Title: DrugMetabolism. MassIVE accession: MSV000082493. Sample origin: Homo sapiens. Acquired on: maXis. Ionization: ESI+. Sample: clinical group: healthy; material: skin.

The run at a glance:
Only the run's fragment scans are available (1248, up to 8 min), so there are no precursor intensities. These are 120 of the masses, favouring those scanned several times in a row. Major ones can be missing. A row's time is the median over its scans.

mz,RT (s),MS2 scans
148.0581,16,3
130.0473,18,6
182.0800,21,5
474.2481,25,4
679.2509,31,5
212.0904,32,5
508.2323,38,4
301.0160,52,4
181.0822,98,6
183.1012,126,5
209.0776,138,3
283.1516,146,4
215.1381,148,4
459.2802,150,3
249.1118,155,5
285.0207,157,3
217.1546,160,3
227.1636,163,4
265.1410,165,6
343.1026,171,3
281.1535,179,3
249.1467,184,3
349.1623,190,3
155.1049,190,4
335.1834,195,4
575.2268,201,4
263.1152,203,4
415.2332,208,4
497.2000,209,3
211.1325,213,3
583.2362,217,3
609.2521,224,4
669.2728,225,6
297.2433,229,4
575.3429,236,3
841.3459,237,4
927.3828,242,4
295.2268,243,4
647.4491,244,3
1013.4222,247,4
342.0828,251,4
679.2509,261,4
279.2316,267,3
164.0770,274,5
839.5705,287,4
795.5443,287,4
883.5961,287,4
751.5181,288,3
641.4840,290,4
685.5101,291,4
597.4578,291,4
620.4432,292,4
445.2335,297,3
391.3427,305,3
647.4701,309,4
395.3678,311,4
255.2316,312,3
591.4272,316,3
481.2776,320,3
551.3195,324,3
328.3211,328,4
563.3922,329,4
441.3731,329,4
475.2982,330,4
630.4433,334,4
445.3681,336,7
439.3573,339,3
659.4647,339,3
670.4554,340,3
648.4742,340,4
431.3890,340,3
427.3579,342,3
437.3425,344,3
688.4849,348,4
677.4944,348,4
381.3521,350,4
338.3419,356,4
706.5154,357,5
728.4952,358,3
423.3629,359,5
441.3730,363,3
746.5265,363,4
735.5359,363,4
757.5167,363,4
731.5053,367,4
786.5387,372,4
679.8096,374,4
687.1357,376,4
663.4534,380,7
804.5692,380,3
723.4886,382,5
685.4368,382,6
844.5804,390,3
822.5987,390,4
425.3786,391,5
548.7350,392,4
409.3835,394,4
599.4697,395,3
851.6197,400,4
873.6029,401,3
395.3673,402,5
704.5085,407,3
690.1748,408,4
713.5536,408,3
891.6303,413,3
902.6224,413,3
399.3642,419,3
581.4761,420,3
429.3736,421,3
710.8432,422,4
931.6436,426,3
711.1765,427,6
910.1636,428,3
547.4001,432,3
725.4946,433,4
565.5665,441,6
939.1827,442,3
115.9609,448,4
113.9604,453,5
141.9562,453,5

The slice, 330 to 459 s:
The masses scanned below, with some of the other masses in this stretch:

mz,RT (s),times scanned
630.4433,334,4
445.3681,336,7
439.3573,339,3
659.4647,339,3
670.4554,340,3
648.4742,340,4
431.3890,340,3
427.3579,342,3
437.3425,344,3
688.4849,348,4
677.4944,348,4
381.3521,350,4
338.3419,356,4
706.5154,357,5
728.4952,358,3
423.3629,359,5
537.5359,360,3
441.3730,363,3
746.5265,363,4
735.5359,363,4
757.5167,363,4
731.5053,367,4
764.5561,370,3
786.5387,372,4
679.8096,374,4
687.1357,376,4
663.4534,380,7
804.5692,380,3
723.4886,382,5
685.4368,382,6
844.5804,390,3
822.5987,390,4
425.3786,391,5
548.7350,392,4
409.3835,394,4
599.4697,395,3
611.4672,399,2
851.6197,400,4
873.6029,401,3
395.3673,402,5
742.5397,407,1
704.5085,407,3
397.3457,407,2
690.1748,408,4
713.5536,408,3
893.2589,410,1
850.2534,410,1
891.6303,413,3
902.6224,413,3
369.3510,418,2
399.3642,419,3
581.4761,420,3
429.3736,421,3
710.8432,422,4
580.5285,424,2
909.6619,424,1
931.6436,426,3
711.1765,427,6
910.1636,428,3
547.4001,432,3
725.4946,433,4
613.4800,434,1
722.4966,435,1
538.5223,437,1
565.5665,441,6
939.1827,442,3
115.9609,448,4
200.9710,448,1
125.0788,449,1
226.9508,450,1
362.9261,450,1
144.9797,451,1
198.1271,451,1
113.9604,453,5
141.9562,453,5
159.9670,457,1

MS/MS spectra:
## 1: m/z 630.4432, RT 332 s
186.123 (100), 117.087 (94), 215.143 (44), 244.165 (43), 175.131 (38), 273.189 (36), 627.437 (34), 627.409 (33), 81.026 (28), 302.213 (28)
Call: Ion formula probably C36H60N3O6+. The call may need more than this one scan. Confidence 0.52.
Assigned peaks: 186.123: C8H16N3O2+; 215.143: C15H19O+; 244.165: C11H22N3O3+; 302.213: C19H28NO2+

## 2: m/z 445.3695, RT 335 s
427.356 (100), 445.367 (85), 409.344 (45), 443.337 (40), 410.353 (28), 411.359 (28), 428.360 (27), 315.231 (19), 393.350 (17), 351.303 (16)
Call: Ion formula probably C29H49O3+. Confidence 0.81.
Assigned peaks: 315.231: C21H31O2+; 351.303: C26H39+; 409.344: C29H45O+ (loss of 2 H2O); 427.356: C29H47O2+ (loss of H2O); 445.367: C29H49O3+ (precursor)
Chance of each structure for C29H48O3 [M+H]+: 0.14 CCC(CCC(C)C1CCC2C1(C)CCC1C23C=CC2(CC(O)CCC12C)OO3)C(C)C; 0.86 not listed

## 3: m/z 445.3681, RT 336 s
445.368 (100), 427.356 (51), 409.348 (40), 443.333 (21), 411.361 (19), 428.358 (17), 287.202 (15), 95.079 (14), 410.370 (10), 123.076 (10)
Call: Ion formula probably C29H49O3+.

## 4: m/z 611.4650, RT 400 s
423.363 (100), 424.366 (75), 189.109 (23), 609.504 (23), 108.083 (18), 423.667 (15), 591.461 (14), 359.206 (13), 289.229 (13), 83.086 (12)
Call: Ion formula probably C39H63O5+. The call may need more than this one scan. Confidence 0.50.
Assigned peaks: 83.086: C6H11+; 423.363: C30H47O+

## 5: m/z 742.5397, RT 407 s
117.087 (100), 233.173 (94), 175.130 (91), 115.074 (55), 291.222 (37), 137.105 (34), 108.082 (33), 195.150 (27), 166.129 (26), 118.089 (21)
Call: Low-mass fragments fit 108.082 C7H10N+.

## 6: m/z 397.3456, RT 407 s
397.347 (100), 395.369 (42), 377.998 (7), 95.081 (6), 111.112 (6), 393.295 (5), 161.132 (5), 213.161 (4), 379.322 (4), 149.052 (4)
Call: Ion formula probably C28H45O+. A better scan would help confirm this.

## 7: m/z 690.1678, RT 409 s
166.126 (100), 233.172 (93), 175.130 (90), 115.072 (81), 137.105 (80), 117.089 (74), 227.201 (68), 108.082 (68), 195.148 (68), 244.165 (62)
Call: Low-mass fragments fit 108.082 C7H10N+.

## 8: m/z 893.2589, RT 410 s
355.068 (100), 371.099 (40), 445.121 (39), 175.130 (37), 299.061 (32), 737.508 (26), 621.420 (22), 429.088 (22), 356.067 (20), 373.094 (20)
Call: Reads as siloxane background ion. A better scan would help confirm this. Confidence 0.93.

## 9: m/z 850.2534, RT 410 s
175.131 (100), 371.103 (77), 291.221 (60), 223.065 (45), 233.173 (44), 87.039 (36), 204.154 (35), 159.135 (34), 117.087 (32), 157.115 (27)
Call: Reads as siloxane background ion. A better scan would help confirm this. Confidence 0.93.

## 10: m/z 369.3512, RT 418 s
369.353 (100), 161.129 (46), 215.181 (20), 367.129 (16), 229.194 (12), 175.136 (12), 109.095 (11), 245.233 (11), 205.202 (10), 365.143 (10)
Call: Ion formula C27H45+; adduct and structure open. A better scan would help confirm this.

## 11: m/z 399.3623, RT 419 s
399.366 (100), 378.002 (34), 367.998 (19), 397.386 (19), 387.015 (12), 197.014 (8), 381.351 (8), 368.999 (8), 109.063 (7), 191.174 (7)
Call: Neutral losses: H2O to 381.351.

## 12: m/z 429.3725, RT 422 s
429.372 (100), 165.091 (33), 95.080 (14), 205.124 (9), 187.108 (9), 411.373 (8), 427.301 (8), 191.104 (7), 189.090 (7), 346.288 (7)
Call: Ion formula probably C29H49O2+.

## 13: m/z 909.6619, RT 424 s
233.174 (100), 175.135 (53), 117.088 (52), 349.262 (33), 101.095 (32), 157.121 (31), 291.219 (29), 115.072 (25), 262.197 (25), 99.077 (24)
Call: No annotation.

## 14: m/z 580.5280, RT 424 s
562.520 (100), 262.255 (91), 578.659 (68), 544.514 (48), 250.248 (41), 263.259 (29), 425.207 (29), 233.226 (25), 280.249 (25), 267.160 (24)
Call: Likely the lipid Cer 36:2;O3 (C36H69NO4, [M+H]+).

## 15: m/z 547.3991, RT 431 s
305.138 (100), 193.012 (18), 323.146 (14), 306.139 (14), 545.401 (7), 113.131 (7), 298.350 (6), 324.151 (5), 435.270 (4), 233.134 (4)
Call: Likely formula C33H54O6 ([M+H]+, ion C33H55O6+). Confidence 0.91. Class: Benzene and substituted derivatives.
Assigned peaks: 113.131: C8H17+; 193.012: C9H5O5+; 305.138: C17H21O5+; 323.146: C17H23O6+; 435.270: C25H39O6+

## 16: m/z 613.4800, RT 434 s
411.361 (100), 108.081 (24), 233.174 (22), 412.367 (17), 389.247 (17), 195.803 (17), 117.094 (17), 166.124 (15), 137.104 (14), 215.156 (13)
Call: Low-mass fragments fit 108.081 C7H10N+.

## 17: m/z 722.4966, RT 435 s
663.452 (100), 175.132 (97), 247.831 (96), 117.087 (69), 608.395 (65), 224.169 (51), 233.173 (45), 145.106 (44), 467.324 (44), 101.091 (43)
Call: Unassigned.

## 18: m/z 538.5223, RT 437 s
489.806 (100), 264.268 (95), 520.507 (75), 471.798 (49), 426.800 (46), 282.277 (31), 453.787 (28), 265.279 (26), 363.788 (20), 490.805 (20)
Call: Ion formula probably C34H68NO3+. Much of the strong signal is not assigned to this ion.

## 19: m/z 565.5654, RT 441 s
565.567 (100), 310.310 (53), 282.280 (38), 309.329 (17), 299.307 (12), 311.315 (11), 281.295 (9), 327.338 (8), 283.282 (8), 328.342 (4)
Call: [M+H]+ of C36H72N2O2; probably N-[2-(hexadecanoylamino)ethyl]octadecanamide, CCCCCCCCCCCCCCCCCC(=O)NCCNC(=O)CCCCCCCCCCCCCCC or a near isomer. Confidence 0.71.
Assigned peaks: 281.295: C18H37N2+; 282.280: C18H36NO+; 299.307: C18H39N2O+; 310.310: C20H40NO+; 327.338: C20H43N2O+; 565.567: C36H73N2O2+ (precursor)

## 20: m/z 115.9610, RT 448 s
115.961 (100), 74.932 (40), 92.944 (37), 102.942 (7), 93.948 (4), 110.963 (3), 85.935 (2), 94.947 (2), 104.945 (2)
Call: Reads as inorganic or metal-containing ion. A better scan would help confirm this. Confidence 0.78.

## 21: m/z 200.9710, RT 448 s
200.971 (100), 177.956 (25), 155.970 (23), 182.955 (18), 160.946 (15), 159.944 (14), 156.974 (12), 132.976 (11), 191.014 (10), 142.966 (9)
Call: Reads as inorganic or metal-containing ion. A better scan would help confirm this. Confidence 0.76.

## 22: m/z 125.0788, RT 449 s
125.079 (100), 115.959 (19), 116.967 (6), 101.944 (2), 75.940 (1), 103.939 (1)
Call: Reads as inorganic or metal-containing ion. A better scan would help confirm this. Confidence 0.54.

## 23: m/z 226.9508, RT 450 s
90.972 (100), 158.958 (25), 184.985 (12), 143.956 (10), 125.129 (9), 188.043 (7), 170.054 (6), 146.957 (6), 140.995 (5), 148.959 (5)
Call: Reads as salt cluster ion. Confidence 0.97.

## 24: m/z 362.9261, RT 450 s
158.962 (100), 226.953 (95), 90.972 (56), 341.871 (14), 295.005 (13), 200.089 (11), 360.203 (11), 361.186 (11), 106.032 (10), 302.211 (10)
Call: Reads as salt cluster ion. Confidence 0.80.

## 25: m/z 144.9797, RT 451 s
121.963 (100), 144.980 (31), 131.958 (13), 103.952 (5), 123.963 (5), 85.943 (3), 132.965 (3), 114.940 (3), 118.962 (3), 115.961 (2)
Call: Reads as inorganic or metal-containing ion. Confidence 0.80.

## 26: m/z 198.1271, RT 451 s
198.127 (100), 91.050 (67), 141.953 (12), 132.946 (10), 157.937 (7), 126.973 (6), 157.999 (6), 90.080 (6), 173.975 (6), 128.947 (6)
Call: Ion formula C14H16N+; adduct and structure open. A better scan would help confirm this.

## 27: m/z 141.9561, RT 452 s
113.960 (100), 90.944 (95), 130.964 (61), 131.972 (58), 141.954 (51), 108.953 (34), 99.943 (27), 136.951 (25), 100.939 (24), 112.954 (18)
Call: Reads as inorganic or metal-containing ion. Confidence 0.80.

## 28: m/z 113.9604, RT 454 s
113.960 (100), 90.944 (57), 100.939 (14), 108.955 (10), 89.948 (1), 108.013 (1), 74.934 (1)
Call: Reads as inorganic or metal-containing ion. Confidence 0.80.

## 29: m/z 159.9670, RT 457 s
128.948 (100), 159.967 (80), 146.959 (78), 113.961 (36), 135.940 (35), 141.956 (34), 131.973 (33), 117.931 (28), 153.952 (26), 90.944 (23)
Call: Reads as inorganic or metal-containing ion. A better scan would help confirm this. Confidence 0.76.

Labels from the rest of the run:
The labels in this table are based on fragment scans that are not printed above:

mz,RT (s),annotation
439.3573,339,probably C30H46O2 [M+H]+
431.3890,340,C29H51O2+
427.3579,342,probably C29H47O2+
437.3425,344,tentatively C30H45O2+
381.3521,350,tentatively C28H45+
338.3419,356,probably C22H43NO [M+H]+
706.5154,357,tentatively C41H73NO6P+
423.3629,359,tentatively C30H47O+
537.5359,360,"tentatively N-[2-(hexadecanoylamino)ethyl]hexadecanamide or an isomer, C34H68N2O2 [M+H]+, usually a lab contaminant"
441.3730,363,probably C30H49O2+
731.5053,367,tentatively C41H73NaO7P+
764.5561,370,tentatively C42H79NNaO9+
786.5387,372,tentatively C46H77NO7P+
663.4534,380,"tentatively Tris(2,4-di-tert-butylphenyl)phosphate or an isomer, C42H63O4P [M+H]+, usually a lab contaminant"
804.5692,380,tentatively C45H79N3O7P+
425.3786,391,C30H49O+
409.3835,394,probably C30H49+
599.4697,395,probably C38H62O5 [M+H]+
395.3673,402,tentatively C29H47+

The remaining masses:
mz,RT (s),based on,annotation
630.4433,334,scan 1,tentatively C36H60N3O6+
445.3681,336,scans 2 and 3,tentatively C29H49O3+
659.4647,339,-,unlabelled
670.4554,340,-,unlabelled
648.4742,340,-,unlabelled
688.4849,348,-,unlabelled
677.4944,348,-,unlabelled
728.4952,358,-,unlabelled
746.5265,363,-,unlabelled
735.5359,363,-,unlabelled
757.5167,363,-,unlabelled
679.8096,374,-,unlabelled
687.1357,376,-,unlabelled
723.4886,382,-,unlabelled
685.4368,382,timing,"probably [M+Na]+ of the molecule that gives 663.4534 (tentatively Tris(2,4-di-tert-butylphenyl)phosphate or an isomer), usually a lab contaminant"
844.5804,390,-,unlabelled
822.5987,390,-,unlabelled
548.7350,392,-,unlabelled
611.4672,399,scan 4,tentatively C39H63O5+
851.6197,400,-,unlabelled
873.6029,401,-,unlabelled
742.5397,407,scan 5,unlabelled
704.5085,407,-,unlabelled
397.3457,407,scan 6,tentatively C28H45O+
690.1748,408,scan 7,unlabelled
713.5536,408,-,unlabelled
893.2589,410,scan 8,probably a siloxane background ion
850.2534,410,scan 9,probably a siloxane background ion
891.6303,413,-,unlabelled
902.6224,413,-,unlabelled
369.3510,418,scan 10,probably C27H45+
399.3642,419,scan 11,unlabelled
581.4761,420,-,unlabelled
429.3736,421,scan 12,tentatively C29H49O2+
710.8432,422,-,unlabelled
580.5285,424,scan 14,"likely Cer 36:2;O3, C36H69NO4 [M+H]+"
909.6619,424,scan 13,unlabelled
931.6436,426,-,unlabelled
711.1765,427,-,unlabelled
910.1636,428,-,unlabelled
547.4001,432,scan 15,probably C33H54O6 [M+H]+
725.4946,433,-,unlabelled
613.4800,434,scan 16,unlabelled
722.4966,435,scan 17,unlabelled
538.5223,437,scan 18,tentatively C34H68NO3+ (the spectrum may be mixed)
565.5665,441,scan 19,"likely N-[2-(hexadecanoylamino)ethyl]octadecanamide or an isomer, C36H72N2O2 [M+H]+, usually a lab contaminant"
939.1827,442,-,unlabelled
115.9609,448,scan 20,probably an inorganic or metal-containing ion
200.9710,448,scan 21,probably an inorganic or metal-containing ion
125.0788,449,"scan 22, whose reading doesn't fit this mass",unlabelled
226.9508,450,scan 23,probably a salt cluster ion
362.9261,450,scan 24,probably a salt cluster ion
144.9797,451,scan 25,probably an inorganic or metal-containing ion
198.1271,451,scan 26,probably C14H16N+
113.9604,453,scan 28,probably an inorganic or metal-containing ion
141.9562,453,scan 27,probably an inorganic or metal-containing ion
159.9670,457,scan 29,probably an inorganic or metal-containing ion

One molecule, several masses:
- At 380 s, 2 masses probably come from one molecule, tentatively Tris(2,4-di-tert-butylphenyl)phosphate or an isomer (C42H63O4P), usually a lab contaminant: 663.4534 [M+H]+ and 685.4368 [M+Na]+.